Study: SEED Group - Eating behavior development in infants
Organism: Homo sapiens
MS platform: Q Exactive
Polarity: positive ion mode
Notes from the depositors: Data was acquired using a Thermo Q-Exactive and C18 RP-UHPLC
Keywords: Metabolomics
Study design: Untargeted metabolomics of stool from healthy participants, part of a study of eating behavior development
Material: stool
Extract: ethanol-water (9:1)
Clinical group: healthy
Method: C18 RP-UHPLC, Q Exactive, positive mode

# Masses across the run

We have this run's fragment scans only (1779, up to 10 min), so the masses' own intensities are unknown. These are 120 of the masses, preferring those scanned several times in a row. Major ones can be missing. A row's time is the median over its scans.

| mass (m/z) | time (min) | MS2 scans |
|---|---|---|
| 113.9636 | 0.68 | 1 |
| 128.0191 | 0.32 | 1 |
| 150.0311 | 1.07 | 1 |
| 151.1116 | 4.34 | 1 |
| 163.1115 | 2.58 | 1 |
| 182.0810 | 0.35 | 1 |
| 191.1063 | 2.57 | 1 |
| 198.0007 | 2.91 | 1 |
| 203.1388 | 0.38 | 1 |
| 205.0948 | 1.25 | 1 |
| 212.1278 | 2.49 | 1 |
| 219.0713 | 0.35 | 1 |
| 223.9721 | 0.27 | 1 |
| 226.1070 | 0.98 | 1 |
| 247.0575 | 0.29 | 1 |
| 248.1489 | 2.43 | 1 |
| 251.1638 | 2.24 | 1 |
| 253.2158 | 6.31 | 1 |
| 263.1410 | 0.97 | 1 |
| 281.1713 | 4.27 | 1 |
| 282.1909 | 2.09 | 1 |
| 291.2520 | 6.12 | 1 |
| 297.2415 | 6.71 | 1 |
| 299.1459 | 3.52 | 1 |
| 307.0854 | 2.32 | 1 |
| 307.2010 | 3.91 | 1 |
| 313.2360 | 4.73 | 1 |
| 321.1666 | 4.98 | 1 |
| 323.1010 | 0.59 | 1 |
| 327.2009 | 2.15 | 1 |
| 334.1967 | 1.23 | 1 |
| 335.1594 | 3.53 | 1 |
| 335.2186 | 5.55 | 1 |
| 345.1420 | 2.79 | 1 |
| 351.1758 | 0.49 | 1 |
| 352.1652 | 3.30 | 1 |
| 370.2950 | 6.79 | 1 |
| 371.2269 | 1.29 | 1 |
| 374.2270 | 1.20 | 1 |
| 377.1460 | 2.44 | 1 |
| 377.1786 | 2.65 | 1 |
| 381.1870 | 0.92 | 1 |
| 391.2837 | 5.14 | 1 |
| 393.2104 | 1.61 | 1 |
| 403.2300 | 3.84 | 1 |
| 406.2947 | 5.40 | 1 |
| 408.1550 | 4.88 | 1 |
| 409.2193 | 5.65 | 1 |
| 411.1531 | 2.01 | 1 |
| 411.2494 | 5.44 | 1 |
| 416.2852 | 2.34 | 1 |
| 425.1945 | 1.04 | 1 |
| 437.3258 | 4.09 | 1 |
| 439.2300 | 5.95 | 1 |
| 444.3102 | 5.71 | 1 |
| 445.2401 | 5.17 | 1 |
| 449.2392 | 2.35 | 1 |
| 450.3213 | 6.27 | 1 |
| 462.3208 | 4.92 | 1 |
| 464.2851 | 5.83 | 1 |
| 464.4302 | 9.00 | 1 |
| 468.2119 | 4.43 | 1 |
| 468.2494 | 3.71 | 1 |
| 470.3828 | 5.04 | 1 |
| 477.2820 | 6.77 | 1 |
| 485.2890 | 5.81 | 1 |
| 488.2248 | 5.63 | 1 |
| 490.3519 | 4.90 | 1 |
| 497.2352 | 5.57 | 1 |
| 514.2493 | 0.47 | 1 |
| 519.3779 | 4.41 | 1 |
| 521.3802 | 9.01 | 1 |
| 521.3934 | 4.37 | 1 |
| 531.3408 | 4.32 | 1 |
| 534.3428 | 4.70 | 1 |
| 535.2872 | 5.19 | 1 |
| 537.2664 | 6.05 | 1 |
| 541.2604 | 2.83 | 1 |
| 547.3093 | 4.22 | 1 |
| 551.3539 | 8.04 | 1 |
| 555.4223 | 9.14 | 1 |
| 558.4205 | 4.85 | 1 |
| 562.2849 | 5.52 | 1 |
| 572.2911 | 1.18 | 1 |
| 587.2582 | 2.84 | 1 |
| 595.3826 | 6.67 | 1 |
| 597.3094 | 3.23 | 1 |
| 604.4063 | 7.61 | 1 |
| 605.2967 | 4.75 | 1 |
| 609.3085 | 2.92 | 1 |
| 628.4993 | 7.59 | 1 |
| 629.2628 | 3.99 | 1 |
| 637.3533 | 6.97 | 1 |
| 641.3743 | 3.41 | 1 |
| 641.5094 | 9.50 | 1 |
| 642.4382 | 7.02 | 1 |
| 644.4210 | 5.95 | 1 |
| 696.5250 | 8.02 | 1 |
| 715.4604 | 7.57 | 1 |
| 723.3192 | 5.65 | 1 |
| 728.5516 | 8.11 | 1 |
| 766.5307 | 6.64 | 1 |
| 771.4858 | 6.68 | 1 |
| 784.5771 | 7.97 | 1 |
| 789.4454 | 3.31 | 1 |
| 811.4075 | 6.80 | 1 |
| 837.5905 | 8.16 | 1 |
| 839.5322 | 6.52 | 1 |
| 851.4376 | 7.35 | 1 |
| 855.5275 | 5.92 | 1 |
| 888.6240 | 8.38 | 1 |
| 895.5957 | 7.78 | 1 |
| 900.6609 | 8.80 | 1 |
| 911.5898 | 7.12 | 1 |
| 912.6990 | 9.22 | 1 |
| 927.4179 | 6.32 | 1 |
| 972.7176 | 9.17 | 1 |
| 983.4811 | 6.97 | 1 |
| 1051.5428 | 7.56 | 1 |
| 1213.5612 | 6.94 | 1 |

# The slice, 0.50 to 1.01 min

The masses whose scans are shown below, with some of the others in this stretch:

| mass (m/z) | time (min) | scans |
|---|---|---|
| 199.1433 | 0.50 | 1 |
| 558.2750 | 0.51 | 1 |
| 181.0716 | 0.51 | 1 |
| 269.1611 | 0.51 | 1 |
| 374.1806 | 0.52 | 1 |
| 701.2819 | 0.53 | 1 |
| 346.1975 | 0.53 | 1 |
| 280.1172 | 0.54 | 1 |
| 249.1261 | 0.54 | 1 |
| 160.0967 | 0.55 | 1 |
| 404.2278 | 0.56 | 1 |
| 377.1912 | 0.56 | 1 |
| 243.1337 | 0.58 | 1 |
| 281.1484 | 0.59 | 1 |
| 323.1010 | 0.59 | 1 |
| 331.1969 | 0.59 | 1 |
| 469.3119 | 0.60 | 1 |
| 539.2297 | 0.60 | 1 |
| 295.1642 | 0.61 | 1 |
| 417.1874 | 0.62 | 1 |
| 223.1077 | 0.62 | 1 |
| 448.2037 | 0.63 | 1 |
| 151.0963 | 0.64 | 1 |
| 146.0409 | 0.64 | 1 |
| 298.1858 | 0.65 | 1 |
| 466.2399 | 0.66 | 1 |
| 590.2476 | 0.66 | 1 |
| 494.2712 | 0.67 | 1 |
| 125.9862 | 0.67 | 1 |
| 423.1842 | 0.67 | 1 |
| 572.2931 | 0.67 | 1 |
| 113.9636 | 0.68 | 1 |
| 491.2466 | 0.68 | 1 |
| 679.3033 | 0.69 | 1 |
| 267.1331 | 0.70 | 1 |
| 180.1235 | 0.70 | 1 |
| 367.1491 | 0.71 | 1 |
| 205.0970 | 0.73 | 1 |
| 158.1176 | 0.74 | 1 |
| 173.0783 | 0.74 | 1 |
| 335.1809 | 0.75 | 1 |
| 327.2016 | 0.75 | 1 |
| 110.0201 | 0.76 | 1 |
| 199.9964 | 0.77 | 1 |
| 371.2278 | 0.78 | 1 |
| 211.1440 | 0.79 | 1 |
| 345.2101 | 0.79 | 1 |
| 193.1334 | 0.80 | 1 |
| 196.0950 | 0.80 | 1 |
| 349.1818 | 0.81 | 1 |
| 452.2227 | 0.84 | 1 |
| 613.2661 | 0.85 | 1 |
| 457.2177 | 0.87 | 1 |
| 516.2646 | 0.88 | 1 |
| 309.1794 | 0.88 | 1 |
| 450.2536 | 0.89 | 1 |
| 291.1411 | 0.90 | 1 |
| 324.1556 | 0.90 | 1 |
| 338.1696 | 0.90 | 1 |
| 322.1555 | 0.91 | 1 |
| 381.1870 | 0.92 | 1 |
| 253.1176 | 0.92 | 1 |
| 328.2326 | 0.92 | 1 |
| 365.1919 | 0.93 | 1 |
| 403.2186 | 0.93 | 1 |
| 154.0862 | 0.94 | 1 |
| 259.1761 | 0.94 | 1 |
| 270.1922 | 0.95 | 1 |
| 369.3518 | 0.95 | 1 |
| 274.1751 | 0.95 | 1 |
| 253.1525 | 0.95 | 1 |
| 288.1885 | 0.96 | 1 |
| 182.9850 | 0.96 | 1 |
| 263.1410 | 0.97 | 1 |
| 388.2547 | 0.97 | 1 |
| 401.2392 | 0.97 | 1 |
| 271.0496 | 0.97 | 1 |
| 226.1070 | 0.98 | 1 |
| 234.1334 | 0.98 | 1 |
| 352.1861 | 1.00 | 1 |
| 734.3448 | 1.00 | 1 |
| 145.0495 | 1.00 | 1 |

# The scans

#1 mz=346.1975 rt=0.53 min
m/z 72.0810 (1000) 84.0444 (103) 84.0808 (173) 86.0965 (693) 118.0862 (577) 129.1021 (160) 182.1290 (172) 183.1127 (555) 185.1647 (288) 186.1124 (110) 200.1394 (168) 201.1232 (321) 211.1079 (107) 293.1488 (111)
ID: C15H28N3O6+; most likely C15H27N3O6 as [M+H]+. No structure assigned. Class: Polypeptides.
Possible structures for C15H27N3O6 [M+H]+ (probability):
- Glu-Val-Val, CC(C)C(NC(=O)C(NC(=O)C(N)CCC(=O)O)C(C)C)C(=O)O 48%
- Leu-Asp-Val, CC(C)CC(N)C(=O)NC(CC(=O)O)C(=O)NC(C(=O)O)C(C)C 5%
- Asp-Leu-Val, CC(C)CC(NC(=O)C(N)CC(=O)O)C(=O)NC(C(=O)O)C(C)C 5%
- other 42%
Peaks:
- 293.1488 C15H21N2O4+ (2 H2O + NH3 lost)
- 211.1079 C10H15N2O3+ (C5H13NO3 lost)
- 201.1232 C9H17N2O3+ (C6H11NO3 lost)
- 200.1394 C9H18N3O2+ (C6H10O4 lost)
- 186.1124 C9H16NO3+ (C6H12N2O3 lost)
- 185.1647 C10H21N2O+ (C5H7NO5 lost)
- 183.1127 C9H15N2O2+ (C6H13NO4 lost)
- 182.1290 C9H16N3O+ (C6H12O5 lost)
- 129.1021 C6H13N2O+
- 118.0862 C5H12NO2+
- 86.0965 C5H12N+
- 84.0808 C5H10N+
- 84.0444 C4H6NO+
- 72.0810 C4H10N+

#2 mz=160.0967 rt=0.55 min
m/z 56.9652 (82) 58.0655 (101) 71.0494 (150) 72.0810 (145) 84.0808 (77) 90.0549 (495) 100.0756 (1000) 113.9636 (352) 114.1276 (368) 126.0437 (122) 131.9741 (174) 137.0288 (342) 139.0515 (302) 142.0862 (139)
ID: C7H14NO3+; most likely C7H13NO3 as [M+H]+. No structure assigned.
Peaks:
- 142.0862 C7H12NO2+ (H2O lost)
- 100.0756 C5H10NO+ (C2H4O2 lost)
- 90.0549 C3H8NO2+ (C4H6O lost)
- 84.0808 C5H10N+ (C2H4O3 lost)
- 72.0810 C4H10N+ (C3H4O3 lost)
- 71.0494 C4H7O+ (C3H7NO2 lost)
- 58.0655 C3H8N+ (C4H6O3 lost)

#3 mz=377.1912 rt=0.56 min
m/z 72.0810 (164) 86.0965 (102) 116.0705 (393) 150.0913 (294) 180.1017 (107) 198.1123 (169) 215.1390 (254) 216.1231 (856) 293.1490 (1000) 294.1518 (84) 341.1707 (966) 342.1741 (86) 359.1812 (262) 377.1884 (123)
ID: C16H29N2O8+; most likely C16H28N2O8 as [M+H]+. No structure assigned. Class: Carboxylic acids and derivatives.
Possible structures for C16H28N2O8 [M+H]+ (probability):
- CC(C)C(NCC(=O)C(O)C(O)C(O)CO)C(=O)N1CCCC1C(=O)O (in silico) 9%
- CC(C)C(NCC1(O)OC(CO)C(O)C1O)C(=O)N1CCCC1C(=O)O (in silico) 5%
- other 86%
Peaks:
- 377.1884 C16H29N2O8+ precursor
- 359.1812 C16H27N2O7+ (H2O lost)
- 341.1707 C16H25N2O6+ (2 H2O lost)
- 293.1490 C15H21N2O4+
- 216.1231 C10H18NO4+ (C6H11NO4 lost)
- 215.1390 C10H19N2O3+ (C6H10O5 lost)
- 198.1123 C10H16NO3+ (C6H13NO5 lost)
- 180.1017 C10H14NO2+ (C6H15NO6 lost)
- 150.0913 C9H12NO+
- 116.0705 C5H10NO2+
- 86.0965 C5H12N+
- 72.0810 C4H10N+

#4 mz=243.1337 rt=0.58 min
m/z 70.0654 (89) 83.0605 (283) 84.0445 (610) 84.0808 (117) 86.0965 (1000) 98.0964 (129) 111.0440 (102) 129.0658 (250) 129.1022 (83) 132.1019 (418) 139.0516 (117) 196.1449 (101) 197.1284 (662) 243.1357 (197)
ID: Ion formula C11H19N2O4+; adduct and structure open. Class: Carboxylic acids and derivatives.
Peaks:
- 243.1357 C11H19N2O4+ precursor
- 197.1284 C10H17N2O2+ (CH2O2 lost)
- 132.1019 C6H14NO2+ (C5H5NO2 lost)
- 129.1022 C6H13N2O+ (C5H6O3 lost)
- 129.0658 C5H9N2O2+ (C6H10O2 lost)
- 111.0440 C6H7O2+ (C5H12N2O2 lost)
- 98.0964 C6H12N+ (C5H7NO4 lost)
- 86.0965 C5H12N+ (C6H7NO4 lost)
- 84.0808 C5H10N+ (C6H9NO4 lost)
- 84.0445 C4H6NO+ (C7H13NO3 lost)
- 83.0605 C4H7N2+ (C7H12O4 lost)
- 70.0654 C4H8N+ (C7H11NO4 lost)

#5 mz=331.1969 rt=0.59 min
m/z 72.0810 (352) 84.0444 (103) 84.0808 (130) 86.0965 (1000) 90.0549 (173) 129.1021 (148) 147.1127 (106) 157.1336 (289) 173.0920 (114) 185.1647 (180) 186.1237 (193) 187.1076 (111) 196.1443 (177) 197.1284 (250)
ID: C14H27N4O5+; most likely C14H26N4O5 as [M+H]+. No structure assigned.
Peaks:
- 197.1284 C10H17N2O2+ (C4H10N2O3 lost)
- 196.1443 C10H18N3O+ (C4H9NO4 lost)
- 187.1076 C8H15N2O3+ (C6H12N2O2 lost)
- 186.1237 C8H16N3O2+ (C6H11NO3 lost)
- 185.1647 C10H21N2O+ (C4H6N2O4 lost)
- 173.0920 C7H13N2O3+ (C7H14N2O2 lost)
- 157.1336 C8H17N2O+ (C6H10N2O4 lost)
- 147.1127 C6H15N2O2+ (C8H12N2O3 lost)
- 129.1021 C6H13N2O+
- 90.0549 C3H8NO2+
- 86.0965 C5H12N+
- 84.0808 C5H10N+
- 84.0444 C4H6NO+
- 72.0810 C4H10N+

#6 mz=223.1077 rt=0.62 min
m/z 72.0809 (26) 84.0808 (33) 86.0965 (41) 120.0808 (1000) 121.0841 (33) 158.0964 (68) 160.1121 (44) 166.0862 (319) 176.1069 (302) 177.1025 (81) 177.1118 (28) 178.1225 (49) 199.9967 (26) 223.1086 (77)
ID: C11H14N2O3, [M+H]+: Glycyl-L-phenylalanine or an isomer (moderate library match). NCC(=O)NC(Cc1ccccc1)C(=O)O.
Peaks:
- 223.1086 C11H15N2O3+ precursor
- 177.1025 C10H13N2O+ (CH2O2 lost)
- 166.0862 C9H12NO2+ (C2H3NO lost)
- 120.0808 C8H10N+ (C3H5NO3 lost)

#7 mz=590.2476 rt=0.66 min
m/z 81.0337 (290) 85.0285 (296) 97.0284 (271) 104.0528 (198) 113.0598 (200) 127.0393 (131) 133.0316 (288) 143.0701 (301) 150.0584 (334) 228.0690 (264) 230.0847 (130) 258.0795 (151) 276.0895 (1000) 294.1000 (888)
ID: Low-mass fragments fit 127.0393 C6H7O3+, 113.0598 C6H9O2+, 85.0285 C4H5O2+, 81.0337 C5H5O+.

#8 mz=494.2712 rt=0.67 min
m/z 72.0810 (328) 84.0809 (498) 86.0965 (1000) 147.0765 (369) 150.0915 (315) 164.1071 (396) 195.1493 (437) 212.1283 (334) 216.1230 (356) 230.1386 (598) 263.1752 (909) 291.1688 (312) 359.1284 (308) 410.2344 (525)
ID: Low-mass fragments fit 164.1071 C10H14NO+, 150.0915 C9H12NO+, 147.0765 C5H11N2O3+, 86.0965 C5H12N+, 84.0809 C5H10N+, 72.0810 C4H10N+. Possible markers: 86.0965 (leucine or isoleucine immonium), 84.0809 (lysine or pipecolate immonium).

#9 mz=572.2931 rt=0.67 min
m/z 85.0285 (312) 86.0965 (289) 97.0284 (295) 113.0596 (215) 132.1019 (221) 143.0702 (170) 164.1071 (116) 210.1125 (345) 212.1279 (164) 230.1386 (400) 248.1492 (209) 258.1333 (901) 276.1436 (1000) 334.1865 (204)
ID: C24H46NO14+; most likely C24H45NO14 as [M+H]+. No structure assigned.
Peaks:
- 334.1865 C15H28NO7+
- 276.1436 C12H22NO6+
- 258.1333 C12H20NO5+
- 248.1492 C11H22NO5+
- 230.1386 C11H20NO4+
- 212.1279 C11H18NO3+
- 210.1125 C11H16NO3+
- 164.1071 C10H14NO+
- 143.0702 C7H11O3+
- 132.1019 C6H14NO2+
- 113.0596 C6H9O2+
- 97.0284 C5H5O2+
- 86.0965 C5H12N+
- 85.0285 C4H5O2+

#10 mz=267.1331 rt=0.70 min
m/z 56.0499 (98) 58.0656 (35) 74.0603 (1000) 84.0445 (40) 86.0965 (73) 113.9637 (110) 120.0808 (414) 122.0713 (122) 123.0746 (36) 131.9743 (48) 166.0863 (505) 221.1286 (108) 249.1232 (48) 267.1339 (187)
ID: [M+H]+ of H-Thr-Phe-OH (C13H18N2O4); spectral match. C(N)(C(=O)NC(Cc1ccccc1)C(=O)O)C(C)O. Class: Organic acids and derivatives > Carboxylic acids and derivatives.
Peaks:
- 267.1339 C13H19N2O4+ precursor
- 249.1232 C13H17N2O3+ (H2O lost)
- 221.1286 C12H17N2O2+ (CH2O2 lost)
- 166.0863 C9H12NO2+ (C4H7NO2 lost)
- 120.0808 C8H10N+ phenylalanine immonium
- 86.0965 C5H12N+ (C8H7NO4 lost)
- 84.0445 C4H6NO+ (C9H13NO3 lost)
- 74.0603 C3H8NO+ (C10H11NO3 lost)
- 58.0656 C3H8N+
- 56.0499 C3H6N+

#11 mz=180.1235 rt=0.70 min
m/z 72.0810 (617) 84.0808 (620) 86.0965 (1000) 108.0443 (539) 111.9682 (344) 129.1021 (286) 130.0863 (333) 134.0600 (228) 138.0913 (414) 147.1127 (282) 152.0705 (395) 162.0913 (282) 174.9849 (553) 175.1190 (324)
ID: Low-mass fragments fit 86.0965 C5H12N+, 72.0810 C4H10N+. Possible markers: 86.0965 (leucine or isoleucine immonium).

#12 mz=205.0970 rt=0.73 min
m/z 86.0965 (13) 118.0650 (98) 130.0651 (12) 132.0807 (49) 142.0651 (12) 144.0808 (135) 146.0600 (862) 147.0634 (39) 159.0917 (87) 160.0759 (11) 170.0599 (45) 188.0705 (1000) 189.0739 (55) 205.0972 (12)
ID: [M+H]+ of Tryptophan (C11H12N2O2); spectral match. NC(Cc1c[nH]c2ccccc12)C(=O)O Ambiguous: O=C(O)CNCc1c[nH]c2ccccc12 fits too. Belongs to Organoheterocyclic compounds > Indoles and derivatives.
Peaks:
- 205.0972 C11H13N2O2+ precursor
- 188.0705 C11H10NO2+ (NH3 lost)
- 170.0599 C11H8NO+ (H2O + NH3 lost)
- 160.0759 C10H10NO+ (CH3NO lost)
- 159.0917 C10H11N2+ (CH2O2 lost)
- 146.0600 C9H8NO+ (C2H5NO lost)
- 144.0808 C10H10N+ (CH3NO2 lost)
- 142.0651 C10H8N+ (CH5NO2 lost)
- 132.0807 C9H10N+ (C2H3NO2 lost)
- 130.0651 C9H8N+ (C2H5NO2 lost)
- 118.0650 C8H8N+ (C3H5NO2 lost)

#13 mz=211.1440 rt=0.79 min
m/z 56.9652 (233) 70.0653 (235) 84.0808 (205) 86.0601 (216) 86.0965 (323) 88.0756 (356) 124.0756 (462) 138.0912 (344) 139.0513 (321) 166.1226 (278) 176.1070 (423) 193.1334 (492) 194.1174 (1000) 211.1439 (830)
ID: Ion formula C11H19N2O2+; adduct and structure open.
Peaks:
- 211.1439 C11H19N2O2+ precursor
- 194.1174 C11H16NO2+ (NH3 lost)
- 193.1334 C11H17N2O+ (H2O lost)
- 176.1070 C11H14NO+ (H2O + NH3 lost)
- 166.1226 C10H16NO+ (CH3NO lost)
- 138.0912 C8H12NO+ (C3H7NO lost)
- 124.0756 C7H10NO+ (C4H9NO lost)
- 88.0756 C4H10NO+ (C7H9NO lost)
- 86.0965 C5H12N+ (C6H7NO2 lost)
- 86.0601 C4H8NO+ (C7H11NO lost)
- 84.0808 C5H10N+ (C6H9NO2 lost)
- 70.0653 C4H8N+ (C7H11NO2 lost)

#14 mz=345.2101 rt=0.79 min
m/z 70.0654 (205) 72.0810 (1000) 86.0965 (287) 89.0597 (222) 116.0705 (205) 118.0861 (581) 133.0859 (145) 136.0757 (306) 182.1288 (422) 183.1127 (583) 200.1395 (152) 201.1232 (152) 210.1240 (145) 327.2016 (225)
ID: C15H29N4O5+; most likely C15H28N4O5 as [M+H]+. No structure assigned.
Peaks:
- 327.2016 C15H27N4O4+ (H2O lost)
- 210.1240 C10H16N3O2+ (C5H13NO3 lost)
- 201.1232 C9H17N2O3+ (C6H12N2O2 lost)
- 200.1395 C9H18N3O2+ (C6H11NO3 lost)
- 183.1127 C9H15N2O2+ (C6H14N2O3 lost)
- 182.1288 C9H16N3O+ (C6H13NO4 lost)
- 136.0757 C8H10NO+
- 118.0861 C5H12NO2+
- 116.0705 C5H10NO2+
- 89.0597 C4H9O2+
- 86.0965 C5H12N+
- 72.0810 C4H10N+
- 70.0654 C4H8N+

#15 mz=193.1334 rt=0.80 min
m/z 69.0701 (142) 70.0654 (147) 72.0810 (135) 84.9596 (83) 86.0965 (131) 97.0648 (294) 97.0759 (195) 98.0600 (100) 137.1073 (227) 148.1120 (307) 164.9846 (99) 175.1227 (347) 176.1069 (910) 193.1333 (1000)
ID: Ion formula C11H17N2O+; adduct and structure open.
Peaks:
- 193.1333 C11H17N2O+ precursor
- 176.1069 C11H14NO+ (NH3 lost)
- 175.1227 C11H15N2+ (H2O lost)
- 148.1120 C10H14N+ (CH3NO lost)
- 137.1073 C8H13N2+ (C3H4O lost)
- 98.0600 C5H8NO+ (C6H9N lost)
- 97.0759 C5H9N2+ (C6H8O lost)
- 97.0648 C6H9O+ (C5H8N2 lost)
- 86.0965 C5H12N+ (C6H5NO lost)
- 72.0810 C4H10N+ (C7H7NO lost)
- 70.0654 C4H8N+ (C7H9NO lost)
- 69.0701 C5H9+ (C6H8N2O lost)

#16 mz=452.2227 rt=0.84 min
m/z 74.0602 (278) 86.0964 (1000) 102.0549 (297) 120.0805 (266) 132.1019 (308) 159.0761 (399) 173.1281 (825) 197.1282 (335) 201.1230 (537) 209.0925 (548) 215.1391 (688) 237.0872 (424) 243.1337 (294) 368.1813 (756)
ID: C18H34N3O10+; most likely C18H33N3O10 as [M+H]+. No structure assigned.
Peaks:
- 368.1813 C17H26N3O6+
- 243.1337 C11H19N2O4+
- 237.0872 C11H13N2O4+
- 215.1391 C10H19N2O3+
- 209.0925 C10H13N2O3+
- 201.1230 C9H17N2O3+
- 197.1282 C10H17N2O2+
- 173.1281 C8H17N2O2+
- 159.0761 C6H11N2O3+
- 132.1019 C6H14NO2+
- 120.0805 C8H10N+
- 102.0549 C4H8NO2+
- 86.0964 C5H12N+
- 74.0602 C3H8NO+

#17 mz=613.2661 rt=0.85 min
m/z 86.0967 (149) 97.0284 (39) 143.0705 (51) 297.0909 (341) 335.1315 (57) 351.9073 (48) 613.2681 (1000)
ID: Low-mass fragments fit 143.0705 C7H11O3+, 86.0967 C5H12N+. Possible markers: 86.0967 (leucine or isoleucine immonium).

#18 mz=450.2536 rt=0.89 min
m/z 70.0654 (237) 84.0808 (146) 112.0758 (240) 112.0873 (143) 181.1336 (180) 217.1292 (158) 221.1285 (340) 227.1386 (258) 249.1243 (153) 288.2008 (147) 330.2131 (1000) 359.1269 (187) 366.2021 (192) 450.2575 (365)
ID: Tentative composition C18H36N5O8+.
Peaks:
- 450.2575 C18H36N5O8+ precursor
- 330.2131 C14H28N5O4+ (C4H8O4 lost)
- 227.1386 C11H19N2O3+
- 221.1285 C12H17N2O2+
- 217.1292 C8H17N4O3+
- 181.1336 C10H17N2O+
- 112.0873 C5H10N3+
- 112.0758 C6H10NO+
- 84.0808 C5H10N+
- 70.0654 C4H8N+

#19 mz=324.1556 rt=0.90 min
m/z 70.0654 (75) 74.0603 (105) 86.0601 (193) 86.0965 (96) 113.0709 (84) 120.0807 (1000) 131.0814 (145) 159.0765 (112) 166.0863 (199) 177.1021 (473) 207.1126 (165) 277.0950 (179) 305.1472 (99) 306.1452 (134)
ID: C15H22N3O5+; most likely C15H21N3O5 as [M+H]+. No structure assigned.
Possible structures for C15H21N3O5 [M+H]+ (probability):
- Gly-Phe-Thr, CC(O)C(NC(=O)C(Cc1ccccc1)NC(=O)CN)C(=O)O 30%
- other 70%
Peaks:
- 306.1452 C15H20N3O4+ (H2O lost)
- 277.0950 C14H15NO5+•
- 207.1126 C11H15N2O2+ (C4H7NO3 lost)
- 177.1021 C10H13N2O+ (C5H9NO4 lost)
- 166.0863 C9H12NO2+ (C6H10N2O3 lost)
- 159.0765 C6H11N2O3+ (C9H11NO2 lost)
- 131.0814 C5H11N2O2+ (C10H11NO3 lost)
- 120.0807 C8H10N+
- 113.0709 C5H9N2O+
- 86.0965 C5H12N+
- 86.0601 C4H8NO+
- 74.0603 C3H8NO+
- 70.0654 C4H8N+

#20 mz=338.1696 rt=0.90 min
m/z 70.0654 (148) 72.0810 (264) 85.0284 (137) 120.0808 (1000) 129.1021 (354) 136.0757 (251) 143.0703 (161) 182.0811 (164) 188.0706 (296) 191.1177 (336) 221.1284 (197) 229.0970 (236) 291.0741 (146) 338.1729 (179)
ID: C16H24N3O5+; most likely C16H23N3O5 as [M+H]+. No structure assigned.
Possible structures for C16H23N3O5 [M+H]+ (probability):
- Ala-Phe-Thr, CC(N)C(=O)NC(Cc1ccccc1)C(=O)NC(C(=O)O)C(C)O 9%
- Phe-Ala-Thr, CC(NC(=O)C(N)Cc1ccccc1)C(=O)NC(C(=O)O)C(C)O 4%
- other 87%
Peaks:
- 338.1729 C16H24N3O5+ precursor
- 229.0970 C13H13N2O2+
- 221.1284 C12H17N2O2+ (C4H7NO3 lost)
- 191.1177 C11H15N2O+ (C5H9NO4 lost)
- 188.0706 C11H10NO2+ (C5H14N2O3 lost)
- 182.0811 C9H12NO3+ (C7H12N2O2 lost)
- 143.0703 C7H11O3+ (C9H13N3O2 lost)
- 136.0757 C8H10NO+
- 129.1021 C6H13N2O+
- 120.0808 C8H10N+
- 85.0284 C4H5O2+
- 72.0810 C4H10N+
- 70.0654 C4H8N+

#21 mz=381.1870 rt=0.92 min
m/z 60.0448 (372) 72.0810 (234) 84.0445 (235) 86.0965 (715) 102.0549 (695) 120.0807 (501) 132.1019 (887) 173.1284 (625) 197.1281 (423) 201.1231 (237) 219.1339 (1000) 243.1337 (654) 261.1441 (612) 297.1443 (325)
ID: C15H29N2O9+; most likely C15H28N2O9 as [M+H]+. No structure assigned.
Peaks:
- 297.1443 C14H21N2O5+
- 261.1441 C11H21N2O5+ (C4H8O4 lost)
- 243.1337 C11H19N2O4+ (C4H10O5 lost)
- 219.1339 C9H19N2O4+ (C6H10O5 lost)
- 201.1231 C9H17N2O3+ (C6H12O6 lost)
- 197.1281 C10H17N2O2+ (C5H12O7 lost)
- 173.1284 C8H17N2O2+
- 132.1019 C6H14NO2+
- 120.0807 C8H10N+
- 102.0549 C4H8NO2+
- 86.0965 C5H12N+
- 84.0445 C4H6NO+
- 72.0810 C4H10N+
- 60.0448 C2H6NO+

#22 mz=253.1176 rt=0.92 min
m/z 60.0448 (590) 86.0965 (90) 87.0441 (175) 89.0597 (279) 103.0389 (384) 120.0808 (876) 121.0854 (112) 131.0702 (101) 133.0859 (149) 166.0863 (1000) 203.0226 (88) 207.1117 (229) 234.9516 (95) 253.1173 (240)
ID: Formula C12H16N2O4, ion [M+H]+. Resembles Ser-phe (NC(CO)C(=O)NC(Cc1ccccc1)C(=O)O) but not peak for peak; possibly an isomer. Belongs to Organic acids and derivatives / Carboxylic acids and derivatives.
Peaks:
- 253.1173 C12H17N2O4+ precursor
- 207.1117 C11H15N2O2+ (CH2O2 lost)
- 166.0863 C9H12NO2+ (C3H5NO2 lost)
- 120.0808 C8H10N+ (C4H7NO4 lost)
- 86.0965 C5H12N+ (C7H5NO4 lost)
- 60.0448 C2H6NO+ (C10H11NO3 lost)

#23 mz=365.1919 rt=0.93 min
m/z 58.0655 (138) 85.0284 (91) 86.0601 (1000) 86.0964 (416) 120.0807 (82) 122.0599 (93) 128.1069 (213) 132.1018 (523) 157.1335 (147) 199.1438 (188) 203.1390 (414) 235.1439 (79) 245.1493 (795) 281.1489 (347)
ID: C15H29N2O8+; most likely C15H28N2O8 as [M+H]+. No structure assigned.
Peaks:
- 281.1489 C14H21N2O4+
- 245.1493 C11H21N2O4+ (C4H8O4 lost)
- 235.1439 C13H19N2O2+
- 203.1390 C9H19N2O3+ (C6H10O5 lost)
- 199.1438 C10H19N2O2+ (C5H10O6 lost)
- 157.1335 C8H17N2O+
- 132.1018 C6H14NO2+
- 128.1069 C7H14NO+
- 122.0599 C7H8NO+
- 120.0807 C8H10N+
- 86.0964 C5H12N+
- 86.0601 C4H8NO+
- 85.0284 C4H5O2+
- 58.0655 C3H8N+

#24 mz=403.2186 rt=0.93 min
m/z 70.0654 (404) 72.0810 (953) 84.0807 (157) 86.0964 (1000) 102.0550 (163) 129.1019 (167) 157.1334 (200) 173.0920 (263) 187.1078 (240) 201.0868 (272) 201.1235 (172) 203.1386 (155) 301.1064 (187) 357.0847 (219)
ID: C17H31N4O7+; most likely C17H30N4O7 as [M+H]+. No structure assigned. Class: Polypeptides.
Peaks:
- 203.1386 C9H19N2O3+
- 201.1235 C9H17N2O3+
- 201.0868 C8H13N2O4+
- 187.1078 C8H15N2O3+
- 173.0920 C7H13N2O3+
- 157.1334 C8H17N2O+
- 129.1019 C6H13N2O+
- 102.0550 C4H8NO2+
- 86.0964 C5H12N+
- 84.0807 C5H10N+
- 72.0810 C4H10N+
- 70.0654 C4H8N+

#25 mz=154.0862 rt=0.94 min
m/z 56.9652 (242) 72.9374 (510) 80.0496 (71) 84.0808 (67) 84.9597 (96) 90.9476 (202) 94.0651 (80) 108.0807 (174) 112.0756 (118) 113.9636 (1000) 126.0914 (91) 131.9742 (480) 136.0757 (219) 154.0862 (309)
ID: Ion formula C8H12NO2+; adduct and structure open. A better scan would help confirm this. Some main peaks are unassigned, so the spectrum may be mixed.

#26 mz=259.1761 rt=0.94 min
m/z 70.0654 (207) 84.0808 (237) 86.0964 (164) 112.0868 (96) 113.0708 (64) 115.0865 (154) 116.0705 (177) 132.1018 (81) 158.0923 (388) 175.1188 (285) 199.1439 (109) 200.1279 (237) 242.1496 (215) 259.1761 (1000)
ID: Tentative: Arg-C5:0 (C11H22N4O3, [M+H]+), CCCCC(=O)NC(CCCNC(=N)N)C(=O)O, or a close isomer.
Peaks:
- 259.1761 C11H23N4O3+ precursor
- 242.1496 C11H20N3O3+ (NH3 lost)
- 200.1279 C10H18NO3+ (CH5N3 lost)
- 199.1439 C10H19N2O2+ (CH4N2O lost)
- 175.1188 C6H15N4O2+ (C5H8O lost)
- 158.0923 C6H12N3O2+ (C5H11NO lost)
- 116.0705 C5H10NO2+ (C6H13N3O lost)
- 115.0865 C5H11N2O+ (C6H12N2O2 lost)
- 113.0708 C5H9N2O+ (C6H14N2O2 lost)
- 112.0868 C5H10N3+ (C6H13NO3 lost)
- 86.0964 C5H12N+ (C6H11N3O3 lost)
- 70.0654 C4H8N+ (C7H15N3O3 lost)

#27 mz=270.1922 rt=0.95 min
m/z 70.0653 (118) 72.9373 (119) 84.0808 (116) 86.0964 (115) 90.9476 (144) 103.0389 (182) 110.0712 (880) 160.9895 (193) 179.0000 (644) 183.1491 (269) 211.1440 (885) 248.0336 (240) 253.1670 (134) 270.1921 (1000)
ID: C12H24N5O2+; most likely C12H23N5O2 as [M+H]+. No structure assigned. Class: Carboxylic acids and derivatives. A better scan would help confirm this.
Possible structures for C12H23N5O2 [M+H]+ (probability):
- cyclo(L-Leu-Arg), CC(C)CC1NC(=O)C(CCCNC(=N)N)NC1=O 41%
- CCC(C)C1NC(=O)C(CCCNC(=N)N)NC1=O (in silico) 7%
- other 52%
Peaks:
- 270.1921 C12H24N5O2+ precursor
- 253.1670 C12H21N4O2+ (NH3 lost)
- 211.1440 C11H19N2O2+ (CH5N3 lost)
- 183.1491 C10H19N2O+ (C2H5N3O lost)
- 110.0712 C5H8N3+ (C7H16N2O2 lost)
- 86.0964 C5H12N+ (C7H12N4O2 lost)
- 84.0808 C5H10N+ (C7H14N4O2 lost)
- 70.0653 C4H8N+

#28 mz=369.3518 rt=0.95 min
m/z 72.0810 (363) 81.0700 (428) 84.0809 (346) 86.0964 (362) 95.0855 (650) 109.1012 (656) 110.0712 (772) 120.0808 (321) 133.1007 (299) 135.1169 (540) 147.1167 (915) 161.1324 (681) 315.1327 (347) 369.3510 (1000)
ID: Low-mass fragments fit 161.1324 C12H17+, 147.1167 C11H15+, 135.1169 C10H15+, 120.0808 C8H10N+, 109.1012 C8H13+, 95.0855 C7H11+, 86.0964 C5H12N+, 84.0809 C5H10N+, 81.0700 C6H9+, 72.0810 C4H10N+. Possible markers: 120.0808 (phenylalanine immonium), 86.0964 (leucine or isoleucine immonium), 84.0809 (lysine or pipecolate immonium).

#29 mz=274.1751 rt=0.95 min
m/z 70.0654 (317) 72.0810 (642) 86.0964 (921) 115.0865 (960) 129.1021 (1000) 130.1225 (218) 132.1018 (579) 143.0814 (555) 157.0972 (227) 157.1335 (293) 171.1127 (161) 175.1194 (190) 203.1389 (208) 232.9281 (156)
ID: C12H24N3O4+; most likely C12H23N3O4 as [M+H]+. No structure assigned.
Peaks:
- 203.1389 C9H19N2O3+ (C3H5NO lost)
- 171.1127 C8H15N2O2+ (C4H9NO2 lost)
- 157.1335 C8H17N2O+ (C4H7NO3 lost)
- 157.0972 C7H13N2O2+ (C5H11NO2 lost)
- 143.0814 C6H11N2O2+ (C6H13NO2 lost)
- 132.1018 C6H14NO2+ (C6H10N2O2 lost)
- 130.1225 C7H16NO+ (C5H8N2O3 lost)
- 129.1021 C6H13N2O+ (C6H11NO3 lost)
- 115.0865 C5H11N2O+ (C7H13NO3 lost)
- 86.0964 C5H12N+ (C7H12N2O4 lost)
- 72.0810 C4H10N+
- 70.0654 C4H8N+

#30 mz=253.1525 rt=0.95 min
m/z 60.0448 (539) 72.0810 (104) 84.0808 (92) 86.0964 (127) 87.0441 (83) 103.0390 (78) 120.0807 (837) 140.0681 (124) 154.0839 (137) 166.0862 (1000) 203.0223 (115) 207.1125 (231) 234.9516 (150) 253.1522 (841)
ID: Tentative composition C11H22N2NaO3+. Class: Carboxylic acids and derivatives.
Peaks:
- 253.1522 C11H22N2NaO3+ precursor
- 166.0862 C9H12NO2+
- 154.0839 C6H13NNaO2+ (C5H9NO lost)
- 140.0681 C5H11NNaO2+ (C6H11NO lost)
- 120.0807 C8H10N+
- 103.0390 C4H7O3+ (C7H15N2Na lost)
- 87.0441 C4H7O2+ (C7H15N2NaO lost)
- 86.0964 C5H12N+ (C6H10NNaO3 lost)
- 84.0808 C5H10N+ (C6H12NNaO3 lost)
- 72.0810 C4H10N+ (C7H12NNaO3 lost)
- 60.0448 C2H6NO+ (C9H16NNaO2 lost)

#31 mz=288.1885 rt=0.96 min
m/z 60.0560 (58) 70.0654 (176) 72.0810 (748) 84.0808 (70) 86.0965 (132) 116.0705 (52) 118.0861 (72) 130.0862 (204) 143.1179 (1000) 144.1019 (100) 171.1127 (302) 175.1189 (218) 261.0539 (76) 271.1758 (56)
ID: Low-mass fragments fit 118.0861 C5H12NO2+, 86.0965 C5H12N+, 84.0808 C5H10N+, 72.0810 C4H10N+, 70.0654 C4H8N+. Possible markers: 70.0654 (proline immonium).

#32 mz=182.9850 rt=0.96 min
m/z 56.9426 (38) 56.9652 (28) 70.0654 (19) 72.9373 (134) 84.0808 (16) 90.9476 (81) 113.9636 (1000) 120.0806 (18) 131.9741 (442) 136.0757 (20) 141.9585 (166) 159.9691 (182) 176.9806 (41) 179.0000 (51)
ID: Reads as inorganic or metal-containing ion.

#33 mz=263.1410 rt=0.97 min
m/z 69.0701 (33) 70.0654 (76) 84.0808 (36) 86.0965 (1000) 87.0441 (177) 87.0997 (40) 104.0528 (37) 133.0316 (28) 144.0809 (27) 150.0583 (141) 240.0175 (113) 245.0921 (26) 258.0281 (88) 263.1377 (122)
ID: Likely Leu-met, CSCCC(NC(=O)C(N)CC(C)C)C(=O)O or a close isomer (C11H22N2O3S, [M+H]+). Class: Carboxylic acids and derivatives.
Possible structures for C11H22N2O3S [M+H]+ (probability):
- Leu-met, CSCCC(NC(=O)C(N)CC(C)C)C(=O)O 37%
- H-Ile-Met-OH, CCC(C)C(N)C(=O)NC(CCSC)C(=O)O 6%
- other 57%
Peaks:
- 150.0583 C5H12NO2S+ (C6H11NO lost)
- 87.0441 C4H7O2+ (C7H16N2OS lost)
- 86.0965 C5H12N+ (C6H11NO3S lost)
- 70.0654 C4H8N+ (C7H15NO3S lost)

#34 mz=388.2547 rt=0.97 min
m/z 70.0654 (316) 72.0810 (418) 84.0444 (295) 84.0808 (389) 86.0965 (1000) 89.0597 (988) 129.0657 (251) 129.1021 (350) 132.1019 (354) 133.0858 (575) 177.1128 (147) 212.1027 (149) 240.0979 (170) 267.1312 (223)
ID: C17H34N5O5+; most likely C17H30N4O5 as [M+NH4]+. No structure assigned. A better scan would help confirm this.
Peaks:
- 240.0979 C12H16O5+•
- 212.1027 C9H14N3O3+ (C8H20N2O2 lost)
- 132.1019 C6H14NO2+
- 129.1021 C6H13N2O+
- 129.0657 C5H9N2O2+
- 86.0965 C5H12N+
- 84.0808 C5H10N+
- 84.0444 C4H6NO+
- 72.0810 C4H10N+
- 70.0654 C4H8N+

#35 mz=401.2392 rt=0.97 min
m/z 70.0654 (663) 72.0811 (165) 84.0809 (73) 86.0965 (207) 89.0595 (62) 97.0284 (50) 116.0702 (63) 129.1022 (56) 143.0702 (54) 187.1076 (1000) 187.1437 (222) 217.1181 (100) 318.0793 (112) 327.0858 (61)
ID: C18H33N4O6+; most likely C18H32N4O6 as [M+H]+. No structure assigned. Class: Polypeptides.
Possible structures for C18H32N4O6 [M+H]+ (probability):
- CCC(C)C(NC(=O)C(N)C(C)O)C(=O)N1CCCC1C(=O)NC(C)C(=O)O (in silico) 8%
- CC(C)CC(NC(=O)C(N)C(C)O)C(=O)N1CCCC1C(=O)NC(C)C(=O)O (in silico) 6%
- other 86%
Peaks:
- 217.1181 C9H17N2O4+ (C9H16N2O2 lost)
- 187.1437 C9H19N2O2+
- 187.1076 C8H15N2O3+
- 143.0702 C7H11O3+
- 129.1022 C6H13N2O+
- 116.0702 C5H10NO2+
- 97.0284 C5H5O2+
- 89.0595 C4H9O2+
- 86.0965 C5H12N+
- 84.0809 C5H10N+
- 72.0811 C4H10N+
- 70.0654 C4H8N+

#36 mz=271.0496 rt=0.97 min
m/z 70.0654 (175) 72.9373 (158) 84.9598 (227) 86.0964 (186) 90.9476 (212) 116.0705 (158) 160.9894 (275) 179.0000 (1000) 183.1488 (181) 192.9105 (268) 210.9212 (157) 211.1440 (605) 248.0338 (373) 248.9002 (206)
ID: Likely iron adduct ion: FeC7H20N2O3Cl+.

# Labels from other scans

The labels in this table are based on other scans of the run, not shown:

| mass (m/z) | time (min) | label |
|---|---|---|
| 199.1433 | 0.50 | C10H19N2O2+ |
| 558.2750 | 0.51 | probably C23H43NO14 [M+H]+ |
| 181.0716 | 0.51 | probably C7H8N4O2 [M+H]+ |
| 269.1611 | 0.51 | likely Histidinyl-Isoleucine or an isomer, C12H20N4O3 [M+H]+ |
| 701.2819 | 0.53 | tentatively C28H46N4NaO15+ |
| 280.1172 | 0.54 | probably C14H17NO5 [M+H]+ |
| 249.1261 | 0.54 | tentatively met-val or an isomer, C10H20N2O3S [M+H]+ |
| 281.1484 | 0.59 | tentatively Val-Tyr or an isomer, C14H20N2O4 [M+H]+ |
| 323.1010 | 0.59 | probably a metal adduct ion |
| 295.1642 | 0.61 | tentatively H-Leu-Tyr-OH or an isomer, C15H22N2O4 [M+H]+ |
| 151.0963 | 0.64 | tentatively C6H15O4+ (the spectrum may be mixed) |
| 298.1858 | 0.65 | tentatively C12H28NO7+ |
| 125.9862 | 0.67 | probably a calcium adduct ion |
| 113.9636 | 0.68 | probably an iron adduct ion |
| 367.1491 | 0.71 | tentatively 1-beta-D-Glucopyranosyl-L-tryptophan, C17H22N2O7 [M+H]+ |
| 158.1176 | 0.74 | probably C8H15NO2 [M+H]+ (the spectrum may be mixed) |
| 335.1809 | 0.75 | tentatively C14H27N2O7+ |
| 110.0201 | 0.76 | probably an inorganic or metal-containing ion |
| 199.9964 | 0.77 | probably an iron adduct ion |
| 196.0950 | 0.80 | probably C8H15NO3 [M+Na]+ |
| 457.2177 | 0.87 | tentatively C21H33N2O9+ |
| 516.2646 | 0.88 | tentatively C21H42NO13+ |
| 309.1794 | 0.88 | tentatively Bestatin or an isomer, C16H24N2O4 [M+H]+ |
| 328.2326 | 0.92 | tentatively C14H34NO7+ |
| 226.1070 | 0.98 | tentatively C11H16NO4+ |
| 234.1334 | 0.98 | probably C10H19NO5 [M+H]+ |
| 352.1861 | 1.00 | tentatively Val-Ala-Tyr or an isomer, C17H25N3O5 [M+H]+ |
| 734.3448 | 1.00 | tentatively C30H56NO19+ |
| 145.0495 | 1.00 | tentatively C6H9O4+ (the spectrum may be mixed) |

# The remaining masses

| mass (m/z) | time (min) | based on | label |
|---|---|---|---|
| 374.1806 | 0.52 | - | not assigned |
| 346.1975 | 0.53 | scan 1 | probably C15H27N3O6 [M+H]+ |
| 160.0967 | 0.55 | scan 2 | probably C7H13NO3 [M+H]+ |
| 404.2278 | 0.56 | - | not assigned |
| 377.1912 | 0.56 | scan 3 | probably C16H28N2O8 [M+H]+ |
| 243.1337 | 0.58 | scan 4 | C11H19N2O4+ |
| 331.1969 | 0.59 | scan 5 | probably C14H26N4O5 [M+H]+ |
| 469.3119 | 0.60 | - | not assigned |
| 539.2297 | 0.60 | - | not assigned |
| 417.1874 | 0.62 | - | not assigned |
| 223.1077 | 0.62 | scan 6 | tentatively Glycyl-L-phenylalanine or an isomer, C11H14N2O3 [M+H]+ |
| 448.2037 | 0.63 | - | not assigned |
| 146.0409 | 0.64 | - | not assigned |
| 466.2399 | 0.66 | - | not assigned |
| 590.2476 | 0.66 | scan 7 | not assigned |
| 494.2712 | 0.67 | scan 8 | not assigned |
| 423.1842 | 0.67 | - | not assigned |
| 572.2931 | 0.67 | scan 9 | probably C24H45NO14 [M+H]+ |
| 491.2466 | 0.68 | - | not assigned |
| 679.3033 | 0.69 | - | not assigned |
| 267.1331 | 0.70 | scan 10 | putatively H-Thr-Phe-OH, C13H18N2O4 [M+H]+ |
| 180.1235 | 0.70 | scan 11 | not assigned |
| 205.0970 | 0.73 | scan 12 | putatively Tryptophan or an isomer, C11H12N2O2 [M+H]+ |
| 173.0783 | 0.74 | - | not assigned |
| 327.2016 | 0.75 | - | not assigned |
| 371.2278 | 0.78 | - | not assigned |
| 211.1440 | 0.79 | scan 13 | C11H19N2O2+ |
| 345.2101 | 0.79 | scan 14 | probably C15H28N4O5 [M+H]+ |
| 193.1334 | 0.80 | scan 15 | C11H17N2O+ |
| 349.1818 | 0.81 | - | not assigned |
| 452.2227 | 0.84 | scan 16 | probably C18H33N3O10 [M+H]+ |
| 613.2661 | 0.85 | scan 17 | not assigned |
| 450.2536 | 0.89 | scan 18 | tentatively C18H36N5O8+ |
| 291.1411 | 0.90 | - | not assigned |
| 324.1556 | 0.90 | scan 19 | probably C15H21N3O5 [M+H]+ |
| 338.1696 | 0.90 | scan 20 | probably C16H23N3O5 [M+H]+ |
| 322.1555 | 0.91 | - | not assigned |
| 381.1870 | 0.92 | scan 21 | probably C15H28N2O9 [M+H]+ |
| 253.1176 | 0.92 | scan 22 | tentatively Ser-phe or an isomer, C12H16N2O4 [M+H]+ |
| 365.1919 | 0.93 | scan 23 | probably C15H28N2O8 [M+H]+ |
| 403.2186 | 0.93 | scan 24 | probably C17H30N4O7 [M+H]+ |
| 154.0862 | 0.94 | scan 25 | probably C8H12NO2+ (the spectrum may be mixed) |
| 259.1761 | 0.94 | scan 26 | tentatively Arg-C5:0 or an isomer, C11H22N4O3 [M+H]+ |
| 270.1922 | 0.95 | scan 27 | probably C12H23N5O2 [M+H]+ |
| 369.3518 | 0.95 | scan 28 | not assigned |
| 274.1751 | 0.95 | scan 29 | probably C12H23N3O4 [M+H]+ |
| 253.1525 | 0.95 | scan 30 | tentatively C11H22N2NaO3+ |
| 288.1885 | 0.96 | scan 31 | not assigned |
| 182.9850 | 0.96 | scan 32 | probably an inorganic or metal-containing ion |
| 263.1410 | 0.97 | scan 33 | likely Leu-met or an isomer, C11H22N2O3S [M+H]+ |
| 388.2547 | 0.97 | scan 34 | probably C17H30N4O5 [M+NH4]+ |
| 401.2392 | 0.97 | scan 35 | probably C18H32N4O6 [M+H]+ |
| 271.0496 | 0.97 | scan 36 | probably an iron adduct ion |